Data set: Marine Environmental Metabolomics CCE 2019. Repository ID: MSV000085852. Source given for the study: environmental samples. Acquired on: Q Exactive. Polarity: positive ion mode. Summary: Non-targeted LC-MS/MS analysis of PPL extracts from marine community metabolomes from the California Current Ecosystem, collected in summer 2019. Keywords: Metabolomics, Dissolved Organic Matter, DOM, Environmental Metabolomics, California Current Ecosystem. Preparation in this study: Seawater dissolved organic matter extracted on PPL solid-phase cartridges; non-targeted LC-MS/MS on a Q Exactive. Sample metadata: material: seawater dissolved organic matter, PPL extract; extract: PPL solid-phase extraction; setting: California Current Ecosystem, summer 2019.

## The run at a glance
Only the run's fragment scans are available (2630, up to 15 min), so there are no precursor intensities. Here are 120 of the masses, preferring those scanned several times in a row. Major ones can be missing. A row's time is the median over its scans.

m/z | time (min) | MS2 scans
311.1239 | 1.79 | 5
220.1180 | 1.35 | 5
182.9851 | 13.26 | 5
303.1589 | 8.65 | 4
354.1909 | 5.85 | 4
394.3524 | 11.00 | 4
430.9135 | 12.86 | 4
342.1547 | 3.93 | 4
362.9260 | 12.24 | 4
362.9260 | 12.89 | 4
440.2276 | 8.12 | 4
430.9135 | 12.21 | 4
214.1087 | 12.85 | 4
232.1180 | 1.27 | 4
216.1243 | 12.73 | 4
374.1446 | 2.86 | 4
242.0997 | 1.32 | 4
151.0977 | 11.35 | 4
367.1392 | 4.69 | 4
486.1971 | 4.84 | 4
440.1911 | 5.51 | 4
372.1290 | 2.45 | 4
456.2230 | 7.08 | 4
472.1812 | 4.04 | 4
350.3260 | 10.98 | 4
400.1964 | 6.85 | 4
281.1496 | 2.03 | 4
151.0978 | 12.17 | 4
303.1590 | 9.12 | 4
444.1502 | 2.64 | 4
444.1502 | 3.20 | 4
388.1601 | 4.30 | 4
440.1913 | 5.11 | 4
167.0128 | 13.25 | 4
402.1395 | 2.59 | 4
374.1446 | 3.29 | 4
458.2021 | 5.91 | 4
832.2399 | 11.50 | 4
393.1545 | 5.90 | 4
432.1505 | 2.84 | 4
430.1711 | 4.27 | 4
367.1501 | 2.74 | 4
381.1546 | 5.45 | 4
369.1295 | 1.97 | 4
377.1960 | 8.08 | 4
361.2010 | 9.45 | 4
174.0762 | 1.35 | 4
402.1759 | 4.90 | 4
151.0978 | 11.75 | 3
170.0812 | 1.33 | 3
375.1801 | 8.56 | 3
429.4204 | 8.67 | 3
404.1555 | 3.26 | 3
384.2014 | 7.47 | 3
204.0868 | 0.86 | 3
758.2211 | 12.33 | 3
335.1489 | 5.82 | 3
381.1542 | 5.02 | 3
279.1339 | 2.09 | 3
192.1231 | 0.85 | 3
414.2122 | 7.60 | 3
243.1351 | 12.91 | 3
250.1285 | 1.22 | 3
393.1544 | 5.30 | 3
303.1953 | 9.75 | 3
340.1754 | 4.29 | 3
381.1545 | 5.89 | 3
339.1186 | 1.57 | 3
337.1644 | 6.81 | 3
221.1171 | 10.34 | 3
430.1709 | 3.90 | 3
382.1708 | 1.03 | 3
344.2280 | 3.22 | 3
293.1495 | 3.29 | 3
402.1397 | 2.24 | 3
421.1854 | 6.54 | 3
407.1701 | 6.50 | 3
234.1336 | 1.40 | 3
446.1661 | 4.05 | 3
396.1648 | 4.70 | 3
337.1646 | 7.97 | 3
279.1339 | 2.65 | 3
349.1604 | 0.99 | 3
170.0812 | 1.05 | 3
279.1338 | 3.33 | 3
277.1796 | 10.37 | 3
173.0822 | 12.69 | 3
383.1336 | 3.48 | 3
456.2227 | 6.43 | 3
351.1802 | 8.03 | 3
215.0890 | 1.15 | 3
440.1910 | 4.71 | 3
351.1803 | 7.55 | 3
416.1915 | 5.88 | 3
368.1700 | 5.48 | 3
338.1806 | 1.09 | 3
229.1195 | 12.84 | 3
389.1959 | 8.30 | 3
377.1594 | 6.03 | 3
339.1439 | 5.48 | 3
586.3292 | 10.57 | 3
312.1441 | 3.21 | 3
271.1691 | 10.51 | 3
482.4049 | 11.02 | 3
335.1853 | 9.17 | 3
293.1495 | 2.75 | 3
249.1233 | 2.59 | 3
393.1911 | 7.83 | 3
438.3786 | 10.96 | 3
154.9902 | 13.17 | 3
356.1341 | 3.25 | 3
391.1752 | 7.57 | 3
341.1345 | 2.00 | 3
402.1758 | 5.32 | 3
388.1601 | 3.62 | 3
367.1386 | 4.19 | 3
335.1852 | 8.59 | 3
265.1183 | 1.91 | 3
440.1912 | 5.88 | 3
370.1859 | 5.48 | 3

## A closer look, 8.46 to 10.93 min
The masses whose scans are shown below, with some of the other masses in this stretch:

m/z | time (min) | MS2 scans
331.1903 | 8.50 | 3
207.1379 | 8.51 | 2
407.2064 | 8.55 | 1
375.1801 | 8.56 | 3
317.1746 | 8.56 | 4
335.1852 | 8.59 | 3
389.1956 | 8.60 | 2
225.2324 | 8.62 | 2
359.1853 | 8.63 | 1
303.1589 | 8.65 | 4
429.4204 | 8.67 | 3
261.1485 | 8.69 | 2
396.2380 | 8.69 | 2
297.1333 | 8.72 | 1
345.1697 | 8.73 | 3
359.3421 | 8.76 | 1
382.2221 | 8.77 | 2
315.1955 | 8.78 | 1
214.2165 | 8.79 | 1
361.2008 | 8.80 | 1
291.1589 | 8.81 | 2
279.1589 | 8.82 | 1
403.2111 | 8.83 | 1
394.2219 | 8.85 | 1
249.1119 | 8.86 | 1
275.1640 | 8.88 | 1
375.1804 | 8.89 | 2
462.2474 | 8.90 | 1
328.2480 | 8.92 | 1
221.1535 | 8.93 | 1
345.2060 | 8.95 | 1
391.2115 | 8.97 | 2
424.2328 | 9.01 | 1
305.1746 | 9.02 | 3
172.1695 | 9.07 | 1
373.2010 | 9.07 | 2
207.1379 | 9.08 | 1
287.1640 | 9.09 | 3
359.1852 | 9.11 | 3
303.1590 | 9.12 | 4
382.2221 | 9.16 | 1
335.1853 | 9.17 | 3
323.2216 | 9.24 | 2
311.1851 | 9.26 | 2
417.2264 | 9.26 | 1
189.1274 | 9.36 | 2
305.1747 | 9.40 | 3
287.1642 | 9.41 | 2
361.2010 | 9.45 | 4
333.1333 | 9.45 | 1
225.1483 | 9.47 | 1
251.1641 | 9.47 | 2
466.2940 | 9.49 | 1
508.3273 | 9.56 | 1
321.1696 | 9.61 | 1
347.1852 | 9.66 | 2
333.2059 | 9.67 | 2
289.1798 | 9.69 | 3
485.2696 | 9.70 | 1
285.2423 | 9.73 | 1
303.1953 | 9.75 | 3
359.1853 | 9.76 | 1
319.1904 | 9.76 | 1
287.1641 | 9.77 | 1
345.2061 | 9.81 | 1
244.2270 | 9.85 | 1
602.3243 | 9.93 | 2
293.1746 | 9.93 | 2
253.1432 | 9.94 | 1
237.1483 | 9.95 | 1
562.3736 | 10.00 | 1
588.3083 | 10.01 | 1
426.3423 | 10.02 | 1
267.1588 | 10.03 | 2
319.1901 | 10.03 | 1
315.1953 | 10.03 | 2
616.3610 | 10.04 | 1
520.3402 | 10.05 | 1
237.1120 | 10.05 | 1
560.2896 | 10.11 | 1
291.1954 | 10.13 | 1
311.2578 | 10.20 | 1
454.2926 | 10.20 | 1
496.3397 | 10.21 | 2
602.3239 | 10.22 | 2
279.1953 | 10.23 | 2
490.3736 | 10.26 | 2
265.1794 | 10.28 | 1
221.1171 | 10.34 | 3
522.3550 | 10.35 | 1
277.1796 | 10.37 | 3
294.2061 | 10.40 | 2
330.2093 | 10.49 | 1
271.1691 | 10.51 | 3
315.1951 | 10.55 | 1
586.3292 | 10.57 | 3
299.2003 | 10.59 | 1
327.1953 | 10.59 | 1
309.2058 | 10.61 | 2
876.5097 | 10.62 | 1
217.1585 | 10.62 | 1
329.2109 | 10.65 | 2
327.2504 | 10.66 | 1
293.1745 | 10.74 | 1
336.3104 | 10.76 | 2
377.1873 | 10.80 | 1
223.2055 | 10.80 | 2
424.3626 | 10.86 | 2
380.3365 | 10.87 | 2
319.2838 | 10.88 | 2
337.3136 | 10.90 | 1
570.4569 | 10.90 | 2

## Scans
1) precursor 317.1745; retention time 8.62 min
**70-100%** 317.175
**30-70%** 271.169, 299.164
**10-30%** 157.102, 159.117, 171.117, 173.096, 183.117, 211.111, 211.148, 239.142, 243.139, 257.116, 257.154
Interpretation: The ion is C19H25O4+.
Annotated peaks:
  159.117 = C12H15+
  171.117 = C13H15+
  183.117 = C14H15+
  211.111 = C15H15O+
  243.139 = C16H19O2+ loss of C3H6O2
  257.154 = C17H21O2+ loss of C2H4O2
  271.169 = C18H23O2+ loss of CH2O2
  299.164 = C19H23O3+ loss of H2O
  317.175 = precursor

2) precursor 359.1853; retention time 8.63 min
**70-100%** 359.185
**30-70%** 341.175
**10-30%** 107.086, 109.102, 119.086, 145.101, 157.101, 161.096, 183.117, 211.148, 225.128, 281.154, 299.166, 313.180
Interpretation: The ion is C21H27O5+.
Annotated peaks:
  107.086 = C8H11+
  109.102 = C8H13+
  119.086 = C9H11+
  161.096 = C11H13O+
  183.117 = C14H15+
  211.148 = C16H19+
  225.128 = C16H17O+
  281.154 = C19H21O2+ loss of C2H6O3
  299.166 = C19H23O3+ loss of C2H4O2
  313.180 = C20H25O3+ loss of CH2O2
  341.175 = C21H25O4+ loss of H2O
  359.185 = precursor

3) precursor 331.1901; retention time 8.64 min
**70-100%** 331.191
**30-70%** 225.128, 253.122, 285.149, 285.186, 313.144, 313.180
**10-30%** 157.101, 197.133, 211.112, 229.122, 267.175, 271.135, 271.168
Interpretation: The ion is C20H27O4+.
Annotated peaks:
  197.133 = C15H17+
  211.112 = C15H15O+
  225.128 = C16H17O+
  229.122 = C15H17O2+
  267.175 = C19H23O+ loss of CH2O2 + H2O
  285.149 = C18H21O3+ loss of C2H6O
  285.186 = C19H25O2+ loss of CH2O2
  313.180 = C20H25O3+ loss of H2O
  331.191 = precursor

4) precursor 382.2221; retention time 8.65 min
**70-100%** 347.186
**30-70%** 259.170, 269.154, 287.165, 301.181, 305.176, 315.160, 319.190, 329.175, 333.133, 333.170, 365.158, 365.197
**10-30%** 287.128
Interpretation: C20H32NO6+; most likely C20H28O6 as [M+NH4]+. No structure assigned.
Annotated peaks:
  259.170 = C17H23O2+
  269.154 = C18H21O2+
  287.128 = C17H19O4+
  287.165 = C18H23O3+
  301.181 = C19H25O3+
  305.176 = C18H25O4+ loss of C2H7NO2
  315.160 = C19H23O4+
  319.190 = C19H27O4+ loss of CH5NO2
  329.175 = C20H25O4+ loss of 2 H2O + NH3
  333.170 = C19H25O5+
  347.186 = C20H27O5+ loss of H2O + NH3
  365.197 = C20H29O6+ loss of NH3

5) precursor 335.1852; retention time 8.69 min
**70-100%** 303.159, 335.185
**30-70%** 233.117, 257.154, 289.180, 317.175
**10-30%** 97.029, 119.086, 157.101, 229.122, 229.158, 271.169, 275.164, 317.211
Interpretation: The ion is C19H27O5+.
Annotated peaks:
  97.029 = C5H5O2+
  119.086 = C9H11+
  233.117 = C14H17O3+
  257.154 = C17H21O2+ loss of C2H6O3
  271.169 = C18H23O2+ loss of CH2O2 + H2O
  275.164 = C17H23O3+ loss of C2H4O2
  289.180 = C18H25O3+ loss of CH2O2
  303.159 = C18H23O4+ loss of CH4O
  317.175 = C19H25O4+ loss of H2O
  335.185 = precursor

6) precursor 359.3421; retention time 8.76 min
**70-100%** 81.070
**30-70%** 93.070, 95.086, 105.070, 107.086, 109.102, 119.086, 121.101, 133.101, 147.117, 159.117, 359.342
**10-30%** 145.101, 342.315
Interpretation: C24H43N2+; most likely C24H42N2 as [M+H]+. No structure assigned.
Annotated peaks:
  81.070 = C6H9+
  93.070 = C7H9+
  95.086 = C7H11+
  105.070 = C8H9+
  107.086 = C8H11+
  109.102 = C8H13+
  119.086 = C9H11+
  121.101 = C9H13+
  133.101 = C10H13+
  147.117 = C11H15+
  159.117 = C12H15+
  359.342 = precursor

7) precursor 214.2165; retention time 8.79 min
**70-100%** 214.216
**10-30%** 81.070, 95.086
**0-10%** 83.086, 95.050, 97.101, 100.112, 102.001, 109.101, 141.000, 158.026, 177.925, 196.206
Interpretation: C13H28NO+; most likely C13H27NO as [M+H]+. No structure assigned.
Annotated peaks:
  81.070 = C6H9+
  83.086 = C6H11+
  95.086 = C7H11+
  97.101 = C7H13+
  100.112 = C6H14N+
  109.101 = C8H13+
  196.206 = C13H26N+ loss of H2O
  214.216 = precursor
Structure candidates for C13H27NO [M+H]+, most likely first:
  2-aminotridec-4-en-1-ol, CCCCCCCCC=CCC(N)CO 0.23
  13-aminotridecan-2-one, CC(=O)CCCCCCCCCCCN 0.13
  11-(oxiran-2-yl)undecan-1-amine, NCCCCCCCCCCCC1CO1 0.08
  not listed 0.56

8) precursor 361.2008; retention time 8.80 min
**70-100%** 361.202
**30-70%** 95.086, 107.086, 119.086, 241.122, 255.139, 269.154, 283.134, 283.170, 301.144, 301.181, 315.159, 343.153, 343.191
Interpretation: The ion is C21H29O5+.
Annotated peaks:
  95.086 = C7H11+
  107.086 = C8H11+
  119.086 = C9H11+
  241.122 = C16H17O2+
  255.139 = C17H19O2+
  269.154 = C18H21O2+ loss of C3H8O3
  283.134 = C18H19O3+
  283.170 = C19H23O2+ loss of C2H6O3
  301.144 = C18H21O4+ loss of C3H8O
  301.181 = C19H25O3+ loss of C2H4O2
  315.159 = C19H23O4+ loss of C2H6O
  343.191 = C21H27O4+ loss of H2O
  361.202 = precursor

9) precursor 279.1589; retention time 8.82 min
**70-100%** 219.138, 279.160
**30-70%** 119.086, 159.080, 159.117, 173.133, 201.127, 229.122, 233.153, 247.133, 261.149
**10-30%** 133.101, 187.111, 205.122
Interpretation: The ion is C16H23O4+.
Annotated peaks:
  119.086 = C9H11+
  133.101 = C10H13+
  159.080 = C11H11O+
  159.117 = C12H15+
  173.133 = C13H17+
  187.111 = C13H15O+ loss of C3H8O3
  201.127 = C14H17O+ loss of C2H6O3
  205.122 = C13H17O2+ loss of C3H6O2
  219.138 = C14H19O2+ loss of C2H4O2
  229.122 = C15H17O2+
  247.133 = C15H19O3+ loss of CH4O
  261.149 = C16H21O3+ loss of H2O
  279.160 = precursor

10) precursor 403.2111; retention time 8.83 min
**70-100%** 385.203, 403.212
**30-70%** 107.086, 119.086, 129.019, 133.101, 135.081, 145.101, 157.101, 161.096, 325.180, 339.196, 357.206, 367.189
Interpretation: The ion is C23H31O6+.
Annotated peaks:
  107.086 = C8H11+
  119.086 = C9H11+
  129.019 = C5H5O4+
  133.101 = C10H13+
  135.081 = C9H11O+
  161.096 = C11H13O+
  325.180 = C21H25O3+ loss of C2H6O3
  339.196 = C22H27O3+ loss of CH2O2 + H2O
  357.206 = C22H29O4+ loss of CH2O2
  385.203 = C23H29O5+ loss of H2O
  403.212 = precursor

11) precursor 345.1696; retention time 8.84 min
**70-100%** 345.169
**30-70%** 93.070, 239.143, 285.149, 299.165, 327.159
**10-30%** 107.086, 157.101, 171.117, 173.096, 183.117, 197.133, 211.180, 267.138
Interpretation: The ion is C20H25O5+.
Annotated peaks:
  93.070 = C7H9+
  107.086 = C8H11+
  171.117 = C13H15+
  183.117 = C14H15+
  197.133 = C15H17+
  239.143 = C17H19O+
  267.138 = C18H19O2+ loss of C2H6O3
  285.149 = C18H21O3+ loss of C2H4O2
  299.165 = C19H23O3+ loss of CH2O2
  327.159 = C20H23O4+ loss of H2O
  345.169 = precursor

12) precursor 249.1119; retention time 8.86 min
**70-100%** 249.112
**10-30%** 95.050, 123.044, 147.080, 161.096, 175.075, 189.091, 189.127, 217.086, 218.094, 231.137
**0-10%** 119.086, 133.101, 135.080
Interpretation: The ion is C14H17O4+.
Annotated peaks:
  95.050 = C6H7O+
  119.086 = C9H11+
  123.044 = C7H7O2+
  133.101 = C10H13+
  135.080 = C9H11O+
  147.080 = C10H11O+
  161.096 = C11H13O+ loss of C3H4O3
  175.075 = C11H11O2+ loss of C3H6O2
  189.091 = C12H13O2+ loss of C2H4O2
  217.086 = C13H13O3+ loss of CH4O
  218.094 = C13H14O3+•
  249.112 = precursor

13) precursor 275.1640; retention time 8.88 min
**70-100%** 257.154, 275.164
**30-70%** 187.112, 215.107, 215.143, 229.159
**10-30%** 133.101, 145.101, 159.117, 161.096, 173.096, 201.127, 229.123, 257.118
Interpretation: The ion is C17H23O3+.
Annotated peaks:
  133.101 = C10H13+
  159.117 = C12H15+
  161.096 = C11H13O+
  187.112 = C13H15O+ loss of C4H8O2
  201.127 = C14H17O+ loss of C3H6O2
  215.107 = C14H15O2+ loss of C3H8O
  229.123 = C15H17O2+ loss of C2H6O
  229.159 = C16H21O+ loss of CH2O2
  257.154 = C17H21O2+ loss of H2O
  275.164 = precursor

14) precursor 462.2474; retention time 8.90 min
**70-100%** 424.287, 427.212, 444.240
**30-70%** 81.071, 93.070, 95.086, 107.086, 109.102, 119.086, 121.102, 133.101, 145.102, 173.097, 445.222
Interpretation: The ion is C25H36NO7+.
Annotated peaks:
  81.071 = C6H9+
  93.070 = C7H9+
  95.086 = C7H11+
  107.086 = C8H11+
  109.102 = C8H13+
  119.086 = C9H11+
  121.102 = C9H13+
  133.101 = C10H13+
  427.212 = C25H31O6+ loss of H2O + NH3
  444.240 = C25H34NO6+ loss of H2O

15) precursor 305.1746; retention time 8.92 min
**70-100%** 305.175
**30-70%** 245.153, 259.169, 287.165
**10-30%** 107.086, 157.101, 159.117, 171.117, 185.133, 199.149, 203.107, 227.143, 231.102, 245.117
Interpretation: The ion is C18H25O4+.
Annotated peaks:
  107.086 = C8H11+
  159.117 = C12H15+
  171.117 = C13H15+
  185.133 = C14H17+
  199.149 = C15H19+
  203.107 = C13H15O2+
  227.143 = C16H19O+ loss of C2H6O3
  231.102 = C14H15O3+ loss of C4H10O
  245.153 = C16H21O2+ loss of C2H4O2
  287.165 = C18H23O3+ loss of H2O
  305.175 = precursor

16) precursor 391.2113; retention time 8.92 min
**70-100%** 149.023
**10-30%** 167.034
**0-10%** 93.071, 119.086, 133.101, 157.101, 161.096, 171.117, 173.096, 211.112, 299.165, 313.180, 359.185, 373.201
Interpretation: The ion is C22H31O6+.
Annotated peaks:
  93.071 = C7H9+
  119.086 = C9H11+
  133.101 = C10H13+
  149.023 = C8H5O3+
  161.096 = C11H13O+
  167.034 = C8H7O4+
  171.117 = C13H15+
  211.112 = C15H15O+
  299.165 = C19H23O3+ loss of C3H8O3
  359.185 = C21H27O5+ loss of CH4O
  373.201 = C22H29O5+ loss of H2O

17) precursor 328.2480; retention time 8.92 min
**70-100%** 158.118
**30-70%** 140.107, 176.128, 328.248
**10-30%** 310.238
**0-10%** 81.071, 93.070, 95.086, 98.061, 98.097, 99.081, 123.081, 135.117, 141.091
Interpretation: Level 3: C18H33NO4 | [M+H]+ | CC(C)CC1NC(=O)CCCCCCCC(C)OC(=O)CC1O or isomer.
Annotated peaks:
  123.081 = C8H11O+
  135.117 = C10H15+
  140.107 = C8H14NO+
  158.118 = C8H16NO2+
  176.128 = C8H18NO3+
  310.238 = C18H32NO3+ loss of H2O
  328.248 = precursor

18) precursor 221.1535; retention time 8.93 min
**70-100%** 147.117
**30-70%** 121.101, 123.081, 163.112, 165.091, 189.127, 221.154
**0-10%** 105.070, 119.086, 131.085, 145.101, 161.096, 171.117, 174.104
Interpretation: The ion is C14H21O2+.
Annotated peaks:
  105.070 = C8H9+
  119.086 = C9H11+
  121.101 = C9H13+
  123.081 = C8H11O+ loss of C6H10O
  131.085 = C10H11+ loss of C4H10O2
  147.117 = C11H15+ loss of C3H6O2
  161.096 = C11H13O+ loss of C3H8O
  163.112 = C11H15O+ loss of C3H6O
  165.091 = C10H13O2+ loss of C4H8
  171.117 = C13H15+
  189.127 = C13H17O+ loss of CH4O
  221.154 = precursor

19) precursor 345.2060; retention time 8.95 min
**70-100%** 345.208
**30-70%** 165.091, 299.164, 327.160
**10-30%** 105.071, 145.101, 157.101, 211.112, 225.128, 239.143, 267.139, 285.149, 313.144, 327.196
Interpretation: The ion is C21H29O4+.
Annotated peaks:
  105.071 = C8H9+
  165.091 = C10H13O2+
  211.112 = C15H15O+
  225.128 = C16H17O+
  239.143 = C17H19O+
  267.139 = C18H19O2+
  285.149 = C18H21O3+ loss of C3H8O
  299.164 = C19H23O3+ loss of C2H6O
  327.196 = C21H27O3+ loss of H2O
  345.208 = precursor

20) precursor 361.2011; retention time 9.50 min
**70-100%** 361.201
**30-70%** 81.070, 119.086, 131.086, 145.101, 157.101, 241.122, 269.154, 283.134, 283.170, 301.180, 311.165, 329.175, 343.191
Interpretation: The ion is C21H29O5+.
Annotated peaks:
  81.070 = C6H9+
  119.086 = C9H11+
  131.086 = C10H11+
  241.122 = C16H17O2+
  269.154 = C18H21O2+ loss of C3H8O3
  283.134 = C18H19O3+
  283.170 = C19H23O2+ loss of C2H6O3
  301.180 = C19H25O3+ loss of C2H4O2
  311.165 = C20H23O3+
  329.175 = C20H25O4+ loss of CH4O
  343.191 = C21H27O4+ loss of H2O
  361.201 = precursor

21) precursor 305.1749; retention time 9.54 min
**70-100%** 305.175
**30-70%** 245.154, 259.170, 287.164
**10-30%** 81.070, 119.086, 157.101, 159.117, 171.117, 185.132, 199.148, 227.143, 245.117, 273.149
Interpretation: The ion is C18H25O4+.
Annotated peaks:
  81.070 = C6H9+
  119.086 = C9H11+
  159.117 = C12H15+
  171.117 = C13H15+
  185.132 = C14H17+
  199.148 = C15H19+
  245.154 = C16H21O2+ loss of C2H4O2
  259.170 = C17H23O2+ loss of CH2O2
  273.149 = C17H21O3+ loss of CH4O
  287.164 = C18H23O3+ loss of H2O
  305.175 = precursor

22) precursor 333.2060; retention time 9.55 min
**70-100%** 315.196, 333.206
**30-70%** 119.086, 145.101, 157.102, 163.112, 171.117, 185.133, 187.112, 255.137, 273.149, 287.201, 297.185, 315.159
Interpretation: The ion is C20H29O4+.
Annotated peaks:
  119.086 = C9H11+
  163.112 = C11H15O+
  171.117 = C13H15+
  185.133 = C14H17+
  187.112 = C13H15O+
  273.149 = C17H21O3+ loss of C3H8O
  287.201 = C19H27O2+ loss of CH2O2
  297.185 = C20H25O2+ loss of 2 H2O
  315.196 = C20H27O3+ loss of H2O
  333.206 = precursor

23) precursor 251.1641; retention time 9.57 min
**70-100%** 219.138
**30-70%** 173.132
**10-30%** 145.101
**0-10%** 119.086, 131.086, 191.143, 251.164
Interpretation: C15H23O3+; most likely C15H22O3 as [M+H]+. No structure assigned.
Annotated peaks:
  131.086 = C10H11+
  173.132 = C13H17+ loss of C2H6O3
  191.143 = C13H19O+ loss of C2H4O2
  219.138 = C14H19O2+ loss of CH4O
  251.164 = precursor
Structure candidates for C15H22O3 [M+H]+, most likely first:
  C=C1C2CCC(C)(C)C1CCC(=O)C2C(=O)OC 0.06
  3-(2-adamantyl)-2-(methoxymethyl)prop-2-enoic acid, COCC(=CC1C2CC3CC(C2)CC1C3)C(=O)O 0.04
  not listed 0.90

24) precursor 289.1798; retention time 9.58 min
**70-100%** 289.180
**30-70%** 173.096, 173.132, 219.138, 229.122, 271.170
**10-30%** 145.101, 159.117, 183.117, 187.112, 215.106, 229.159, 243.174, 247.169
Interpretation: The ion is C18H25O3+.
Annotated peaks:
  159.117 = C12H15+
  173.132 = C13H17+
  183.117 = C14H15+
  187.112 = C13H15O+
  219.138 = C14H19O2+ loss of C4H6O
  229.122 = C15H17O2+ loss of C3H8O
  229.159 = C16H21O+ loss of C2H4O2
  243.174 = C17H23O+ loss of CH2O2
  247.169 = C16H23O2+ loss of C2H2O
  271.170 = C18H23O2+ loss of H2O
  289.180 = precursor

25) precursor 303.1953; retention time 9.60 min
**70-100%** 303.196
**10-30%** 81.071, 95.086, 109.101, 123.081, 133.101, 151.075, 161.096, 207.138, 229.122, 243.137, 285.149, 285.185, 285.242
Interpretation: The ion is C19H27O3+.
Annotated peaks:
  81.071 = C6H9+
  95.086 = C7H11+
  109.101 = C8H13+
  123.081 = C8H11O+
  133.101 = C10H13+
  151.075 = C9H11O2+
  161.096 = C11H13O+
  229.122 = C15H17O2+ loss of C4H10O
  285.185 = C19H25O2+ loss of H2O
  303.196 = precursor

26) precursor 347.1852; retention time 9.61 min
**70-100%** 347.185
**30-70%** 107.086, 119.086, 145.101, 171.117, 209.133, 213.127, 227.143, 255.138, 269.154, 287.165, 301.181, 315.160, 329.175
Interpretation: The ion is C20H27O5+.
Annotated peaks:
  107.086 = C8H11+
  119.086 = C9H11+
  171.117 = C13H15+
  209.133 = C16H17+
  213.127 = C15H17O+
  255.138 = C17H19O2+ loss of C3H8O3
  269.154 = C18H21O2+ loss of C2H6O3
  287.165 = C18H23O3+ loss of C2H4O2
  301.181 = C19H25O3+ loss of CH2O2
  315.160 = C19H23O4+ loss of CH4O
  329.175 = C20H25O4+ loss of H2O
  347.185 = precursor

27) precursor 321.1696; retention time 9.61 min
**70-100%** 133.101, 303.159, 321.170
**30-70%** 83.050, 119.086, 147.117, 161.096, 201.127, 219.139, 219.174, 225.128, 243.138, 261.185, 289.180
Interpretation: C18H25O5+; most likely C18H24O5 as [M+H]+. No structure assigned.
Annotated peaks:
  83.050 = C5H7O+
  119.086 = C9H11+
  133.101 = C10H13+
  147.117 = C11H15+
  161.096 = C11H13O+
  219.139 = C14H19O2+
  225.128 = C16H17O+
  243.138 = C16H19O2+ loss of C2H6O3
  303.159 = C18H23O4+ loss of H2O
  321.170 = precursor

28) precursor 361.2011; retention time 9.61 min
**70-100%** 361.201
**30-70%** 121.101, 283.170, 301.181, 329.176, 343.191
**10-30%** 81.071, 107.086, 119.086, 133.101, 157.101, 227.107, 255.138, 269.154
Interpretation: The ion is C21H29O5+.
Annotated peaks:
  81.071 = C6H9+
  107.086 = C8H11+
  119.086 = C9H11+
  121.101 = C9H13+
  133.101 = C10H13+
  227.107 = C15H15O2+
  255.138 = C17H19O2+
  269.154 = C18H21O2+ loss of C3H8O3
  283.170 = C19H23O2+ loss of C2H6O3
  301.181 = C19H25O3+ loss of C2H4O2
  329.176 = C20H25O4+ loss of CH4O
  343.191 = C21H27O4+ loss of H2O
  361.201 = precursor

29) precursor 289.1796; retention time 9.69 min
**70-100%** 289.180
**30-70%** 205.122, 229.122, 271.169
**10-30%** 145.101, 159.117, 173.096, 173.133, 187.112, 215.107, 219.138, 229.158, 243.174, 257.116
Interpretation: The ion is C18H25O3+.
Annotated peaks:
  159.117 = C12H15+
  173.133 = C13H17+
  187.112 = C13H15O+
  205.122 = C13H17O2+ loss of C5H8O
  215.107 = C14H15O2+ loss of C4H10O
  219.138 = C14H19O2+ loss of C4H6O
  229.122 = C15H17O2+ loss of C3H8O
  243.174 = C17H23O+ loss of CH2O2
  271.169 = C18H23O2+ loss of H2O
  289.180 = precursor

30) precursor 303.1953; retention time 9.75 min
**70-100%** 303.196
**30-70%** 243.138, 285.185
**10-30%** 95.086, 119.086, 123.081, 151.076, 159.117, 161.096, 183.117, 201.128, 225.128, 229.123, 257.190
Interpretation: The ion is C19H27O3+.
Annotated peaks:
  95.086 = C7H11+
  119.086 = C9H11+
  123.081 = C8H11O+
  151.076 = C9H11O2+
  159.117 = C12H15+
  161.096 = C11H13O+
  183.117 = C14H15+
  201.128 = C14H17O+
  225.128 = C16H17O+
  229.123 = C15H17O2+ loss of C4H10O
  243.138 = C16H19O2+ loss of C3H8O
  257.190 = C18H25O+ loss of CH2O2
  285.185 = C19H25O2+ loss of H2O
  303.196 = precursor

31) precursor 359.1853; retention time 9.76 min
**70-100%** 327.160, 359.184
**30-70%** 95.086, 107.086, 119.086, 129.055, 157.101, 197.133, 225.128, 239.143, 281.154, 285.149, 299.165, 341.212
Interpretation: The ion is C21H27O5+.
Annotated peaks:
  95.086 = C7H11+
  107.086 = C8H11+
  119.086 = C9H11+
  129.055 = C6H9O3+
  197.133 = C15H17+
  225.128 = C16H17O+
  239.143 = C17H19O+
  281.154 = C19H21O2+ loss of C2H6O3
  285.149 = C18H21O3+ loss of C3H6O2
  299.165 = C19H23O3+ loss of C2H4O2
  327.160 = C20H23O4+ loss of CH4O
  359.184 = precursor

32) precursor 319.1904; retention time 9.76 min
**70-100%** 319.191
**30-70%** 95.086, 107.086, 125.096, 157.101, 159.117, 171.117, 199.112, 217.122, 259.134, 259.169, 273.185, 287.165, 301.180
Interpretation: The ion is C19H27O4+.
Annotated peaks:
  95.086 = C7H11+
  107.086 = C8H11+
  125.096 = C8H13O+
  159.117 = C12H15+
  171.117 = C13H15+
  199.112 = C14H15O+
  217.122 = C14H17O2+
  259.134 = C16H19O3+ loss of C3H8O
  273.185 = C18H25O2+ loss of CH2O2
  287.165 = C18H23O3+ loss of CH4O
  301.180 = C19H25O3+ loss of H2O
  319.191 = precursor

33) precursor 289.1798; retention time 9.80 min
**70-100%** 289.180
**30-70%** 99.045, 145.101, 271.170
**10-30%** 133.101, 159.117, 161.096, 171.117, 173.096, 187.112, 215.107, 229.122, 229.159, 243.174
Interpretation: The ion is C18H25O3+.
Annotated peaks:
  99.045 = C5H7O2+
  133.101 = C10H13+
  159.117 = C12H15+
  161.096 = C11H13O+
  171.117 = C13H15+
  187.112 = C13H15O+
  215.107 = C14H15O2+ loss of C4H10O
  229.122 = C15H17O2+ loss of C3H8O
  229.159 = C16H21O+ loss of C2H4O2
  243.174 = C17H23O+ loss of CH2O2
  271.170 = C18H23O2+ loss of H2O
  289.180 = precursor

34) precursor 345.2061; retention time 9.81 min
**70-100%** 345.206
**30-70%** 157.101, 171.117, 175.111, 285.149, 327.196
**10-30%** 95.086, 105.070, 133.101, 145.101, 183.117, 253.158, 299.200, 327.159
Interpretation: The ion is C21H29O4+.
Annotated peaks:
  95.086 = C7H11+
  105.070 = C8H9+
  133.101 = C10H13+
  171.117 = C13H15+
  183.117 = C14H15+
  285.149 = C18H21O3+ loss of C3H8O
  327.196 = C21H27O3+ loss of H2O
  345.206 = precursor

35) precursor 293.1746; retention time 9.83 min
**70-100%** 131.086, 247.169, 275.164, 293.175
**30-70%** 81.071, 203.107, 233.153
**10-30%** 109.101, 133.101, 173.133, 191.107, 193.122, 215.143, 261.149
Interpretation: The ion is C17H25O4+.
Annotated peaks:
  81.071 = C6H9+
  109.101 = C8H13+
  131.086 = C10H11+
  133.101 = C10H13+
  173.133 = C13H17+
  191.107 = C12H15O2+
  193.122 = C12H17O2+
  203.107 = C13H15O2+ loss of C4H10O2
  215.143 = C15H19O+ loss of C2H6O3
  247.169 = C16H23O2+ loss of CH2O2
  261.149 = C16H21O3+ loss of CH4O
  275.164 = C17H23O3+ loss of H2O
  293.175 = precursor

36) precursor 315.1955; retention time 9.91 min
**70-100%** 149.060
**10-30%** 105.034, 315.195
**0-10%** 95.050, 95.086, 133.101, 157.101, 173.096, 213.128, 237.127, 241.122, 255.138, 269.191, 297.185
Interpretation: The ion is C20H27O3+.
Annotated peaks:
  105.034 = C7H5O+
  149.060 = C9H9O2+
  297.185 = C20H25O2+ loss of H2O
  315.195 = precursor

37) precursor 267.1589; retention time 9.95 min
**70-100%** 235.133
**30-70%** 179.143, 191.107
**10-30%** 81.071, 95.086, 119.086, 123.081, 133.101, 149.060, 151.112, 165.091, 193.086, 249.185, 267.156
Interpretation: The ion is C15H23O4+.
Annotated peaks:
  81.071 = C6H9+
  95.086 = C7H11+
  119.086 = C9H11+
  123.081 = C8H11O+
  133.101 = C10H13+
  149.060 = C9H9O2+
  151.112 = C10H15O+
  165.091 = C10H13O2+
  179.143 = C12H19O+ loss of C3H4O3
  191.107 = C12H15O2+ loss of C3H8O2
  193.086 = C11H13O3+ loss of C4H10O
  235.133 = C14H19O3+ loss of CH4O

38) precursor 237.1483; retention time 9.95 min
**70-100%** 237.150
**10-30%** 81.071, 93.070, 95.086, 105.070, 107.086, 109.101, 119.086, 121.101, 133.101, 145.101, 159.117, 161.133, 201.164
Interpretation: The ion is C14H21O3+.
Annotated peaks:
  81.071 = C6H9+
  93.070 = C7H9+
  95.086 = C7H11+
  105.070 = C8H9+
  107.086 = C8H11+
  109.101 = C8H13+
  119.086 = C9H11+
  121.101 = C9H13+
  133.101 = C10H13+
  159.117 = C12H15+ loss of C2H6O3
  161.133 = C12H17+ loss of C2H4O3
  237.150 = precursor

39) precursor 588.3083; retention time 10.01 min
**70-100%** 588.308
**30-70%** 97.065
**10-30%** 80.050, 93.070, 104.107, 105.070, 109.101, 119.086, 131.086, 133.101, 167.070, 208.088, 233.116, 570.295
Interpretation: A weak lead: LPC 22:7, C30H48NO7P, [M+Na]+. This ion alone may not settle the call.
Annotated peaks:
  80.050 = C5H6N+
  93.070 = C7H9+
  97.065 = C6H9O+
  104.107 = C5H14NO+
  105.070 = C8H9+
  109.101 = C8H13+
  119.086 = C9H11+
  131.086 = C10H11+
  133.101 = C10H13+
  167.070 = C9H11O3+
  233.116 = C12H18NaO3+
  588.308 = precursor

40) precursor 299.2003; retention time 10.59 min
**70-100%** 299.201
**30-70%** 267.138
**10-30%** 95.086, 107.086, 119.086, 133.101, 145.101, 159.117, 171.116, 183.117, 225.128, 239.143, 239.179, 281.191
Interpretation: The ion is C20H27O2+.
Annotated peaks:
  95.086 = C7H11+
  107.086 = C8H11+
  119.086 = C9H11+
  133.101 = C10H13+
  159.117 = C12H15+
  171.116 = C13H15+
  183.117 = C14H15+
  225.128 = C16H17O+ loss of C4H10O
  239.143 = C17H19O+ loss of C3H8O
  281.191 = C20H25O+ loss of H2O
  299.201 = precursor

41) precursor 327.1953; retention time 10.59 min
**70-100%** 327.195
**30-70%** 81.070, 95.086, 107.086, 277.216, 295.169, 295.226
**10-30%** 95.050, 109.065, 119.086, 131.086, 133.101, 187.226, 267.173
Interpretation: The ion is C21H27O3+. This scan alone may not settle the call.
Annotated peaks:
  81.070 = C6H9+
  95.050 = C6H7O+
  95.086 = C7H11+
  107.086 = C8H11+
  109.065 = C7H9O+
  119.086 = C9H11+
  131.086 = C10H11+
  133.101 = C10H13+
  327.195 = precursor

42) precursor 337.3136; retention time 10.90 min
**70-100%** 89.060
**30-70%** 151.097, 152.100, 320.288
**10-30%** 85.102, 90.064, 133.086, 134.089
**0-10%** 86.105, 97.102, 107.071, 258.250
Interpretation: Likely Triethylene Glycol Monododecyl Ether, CCCCCCCCCCCCOCCOCCOCCO or a close isomer (C18H38O4, [M+NH4]+). The selected precursor is its M+1 isotope peak.

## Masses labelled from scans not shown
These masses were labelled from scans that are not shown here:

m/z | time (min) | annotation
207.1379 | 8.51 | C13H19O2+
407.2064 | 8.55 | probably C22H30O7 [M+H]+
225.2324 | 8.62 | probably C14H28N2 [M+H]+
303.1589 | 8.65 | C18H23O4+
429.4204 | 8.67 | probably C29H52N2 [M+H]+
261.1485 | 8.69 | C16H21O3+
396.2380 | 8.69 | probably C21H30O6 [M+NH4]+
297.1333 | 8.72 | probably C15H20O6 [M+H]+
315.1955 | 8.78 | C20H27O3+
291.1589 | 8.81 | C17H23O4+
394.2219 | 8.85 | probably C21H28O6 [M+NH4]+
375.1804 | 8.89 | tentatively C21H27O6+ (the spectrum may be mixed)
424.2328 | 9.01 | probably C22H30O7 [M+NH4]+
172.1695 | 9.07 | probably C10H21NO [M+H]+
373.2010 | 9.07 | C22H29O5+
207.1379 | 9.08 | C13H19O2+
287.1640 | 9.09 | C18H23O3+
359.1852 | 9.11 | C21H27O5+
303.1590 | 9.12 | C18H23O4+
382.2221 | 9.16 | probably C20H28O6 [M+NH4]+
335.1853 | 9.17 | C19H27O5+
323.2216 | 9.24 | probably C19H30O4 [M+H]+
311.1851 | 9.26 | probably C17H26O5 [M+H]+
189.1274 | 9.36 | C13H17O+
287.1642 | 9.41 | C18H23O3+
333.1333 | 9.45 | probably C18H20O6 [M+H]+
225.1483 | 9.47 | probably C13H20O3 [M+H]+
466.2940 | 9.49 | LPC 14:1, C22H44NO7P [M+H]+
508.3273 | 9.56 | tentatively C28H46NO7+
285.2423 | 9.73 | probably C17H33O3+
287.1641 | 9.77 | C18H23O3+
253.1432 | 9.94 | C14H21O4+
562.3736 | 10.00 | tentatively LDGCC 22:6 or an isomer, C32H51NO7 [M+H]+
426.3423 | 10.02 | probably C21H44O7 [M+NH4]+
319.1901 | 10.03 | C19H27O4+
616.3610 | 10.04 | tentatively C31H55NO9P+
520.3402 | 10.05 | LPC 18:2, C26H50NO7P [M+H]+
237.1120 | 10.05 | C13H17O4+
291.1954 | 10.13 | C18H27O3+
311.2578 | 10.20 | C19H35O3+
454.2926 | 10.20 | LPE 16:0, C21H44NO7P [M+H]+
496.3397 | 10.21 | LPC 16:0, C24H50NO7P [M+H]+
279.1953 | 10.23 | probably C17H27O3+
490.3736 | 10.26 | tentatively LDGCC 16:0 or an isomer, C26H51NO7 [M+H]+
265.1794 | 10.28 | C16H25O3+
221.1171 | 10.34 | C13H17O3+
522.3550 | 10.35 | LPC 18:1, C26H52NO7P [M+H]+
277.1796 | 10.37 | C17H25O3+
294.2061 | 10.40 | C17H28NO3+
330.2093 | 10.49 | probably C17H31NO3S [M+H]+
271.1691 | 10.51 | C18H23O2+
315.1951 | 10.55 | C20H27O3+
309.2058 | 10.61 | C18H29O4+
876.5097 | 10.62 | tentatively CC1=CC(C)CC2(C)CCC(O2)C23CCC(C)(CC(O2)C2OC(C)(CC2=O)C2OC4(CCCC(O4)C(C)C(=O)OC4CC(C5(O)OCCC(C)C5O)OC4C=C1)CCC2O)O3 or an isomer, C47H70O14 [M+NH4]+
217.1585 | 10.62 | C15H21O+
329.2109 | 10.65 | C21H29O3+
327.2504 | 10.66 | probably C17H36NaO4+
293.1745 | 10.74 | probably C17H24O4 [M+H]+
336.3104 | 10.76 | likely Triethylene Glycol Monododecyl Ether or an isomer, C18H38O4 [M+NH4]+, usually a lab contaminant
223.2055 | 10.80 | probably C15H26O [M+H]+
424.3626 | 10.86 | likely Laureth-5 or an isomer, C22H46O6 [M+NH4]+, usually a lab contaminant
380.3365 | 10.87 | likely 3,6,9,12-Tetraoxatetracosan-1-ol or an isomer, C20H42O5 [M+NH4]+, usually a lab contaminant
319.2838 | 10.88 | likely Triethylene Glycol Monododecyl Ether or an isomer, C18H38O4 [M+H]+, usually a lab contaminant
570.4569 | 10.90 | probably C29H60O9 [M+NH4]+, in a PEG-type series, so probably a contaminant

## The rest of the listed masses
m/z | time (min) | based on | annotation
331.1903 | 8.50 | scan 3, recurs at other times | C20H27O4+ (perhaps background, or a peak's tail)
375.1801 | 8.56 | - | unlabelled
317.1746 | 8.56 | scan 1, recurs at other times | C19H25O4+ (perhaps background, or a peak's tail)
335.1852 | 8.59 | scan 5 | C19H27O5+
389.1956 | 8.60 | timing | probably [M+H-H2O]+ of the molecule that gives 407.2064 (C22H30O7)
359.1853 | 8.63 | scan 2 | C21H27O5+
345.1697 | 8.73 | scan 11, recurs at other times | C20H25O5+ (perhaps background, or a peak's tail)
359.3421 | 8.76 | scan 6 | probably C24H42N2 [M+H]+
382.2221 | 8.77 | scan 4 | probably C20H28O6 [M+NH4]+
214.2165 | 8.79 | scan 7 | probably C13H27NO [M+H]+
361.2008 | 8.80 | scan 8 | C21H29O5+
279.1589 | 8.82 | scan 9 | C16H23O4+
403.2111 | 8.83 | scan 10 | C23H31O6+
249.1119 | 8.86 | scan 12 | C14H17O4+
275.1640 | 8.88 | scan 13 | C17H23O3+
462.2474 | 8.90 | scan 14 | C25H36NO7+
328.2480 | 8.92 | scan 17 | tentatively CC(C)CC1NC(=O)CCCCCCCC(C)OC(=O)CC1O or an isomer, C18H33NO4 [M+H]+
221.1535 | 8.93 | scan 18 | C14H21O2+
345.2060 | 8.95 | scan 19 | C21H29O4+
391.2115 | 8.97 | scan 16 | C22H31O6+
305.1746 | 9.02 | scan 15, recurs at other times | C18H25O4+ (perhaps background, or a peak's tail)
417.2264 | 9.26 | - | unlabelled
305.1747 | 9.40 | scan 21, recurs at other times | C18H25O4+ (perhaps background, or a peak's tail)
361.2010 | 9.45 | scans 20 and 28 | C21H29O5+
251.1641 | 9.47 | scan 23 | probably C15H22O3 [M+H]+
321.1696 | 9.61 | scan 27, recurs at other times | probably C18H24O5 [M+H]+ (perhaps background, or a peak's tail)
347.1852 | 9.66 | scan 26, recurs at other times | C20H27O5+ (perhaps background, or a peak's tail)
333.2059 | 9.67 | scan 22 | C20H29O4+
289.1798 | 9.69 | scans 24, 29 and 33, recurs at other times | C18H25O3+ (perhaps background, or a peak's tail)
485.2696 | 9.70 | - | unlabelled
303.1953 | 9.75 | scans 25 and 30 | C19H27O3+
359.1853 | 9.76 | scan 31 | C21H27O5+
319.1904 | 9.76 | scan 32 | C19H27O4+
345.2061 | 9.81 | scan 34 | C21H29O4+
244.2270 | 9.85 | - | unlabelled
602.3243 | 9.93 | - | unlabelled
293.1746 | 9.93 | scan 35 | C17H25O4+
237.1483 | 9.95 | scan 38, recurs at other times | C14H21O3+ (perhaps background, or a peak's tail)
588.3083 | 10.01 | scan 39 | tentatively LPC 22:7, C30H48NO7P [M+Na]+
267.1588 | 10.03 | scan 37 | C15H23O4+
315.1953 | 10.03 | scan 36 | C20H27O3+
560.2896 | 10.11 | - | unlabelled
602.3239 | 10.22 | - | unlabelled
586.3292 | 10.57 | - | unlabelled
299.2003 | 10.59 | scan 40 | C20H27O2+
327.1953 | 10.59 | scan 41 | probably C21H27O3+
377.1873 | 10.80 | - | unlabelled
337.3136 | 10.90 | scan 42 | perhaps an isotope peak of C18H42NO4+

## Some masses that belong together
- At 8.55 min, 2 masses probably come from one molecule, C22H30O7: 407.2064 [M+H]+ and 389.1956 [M+H-H2O]+.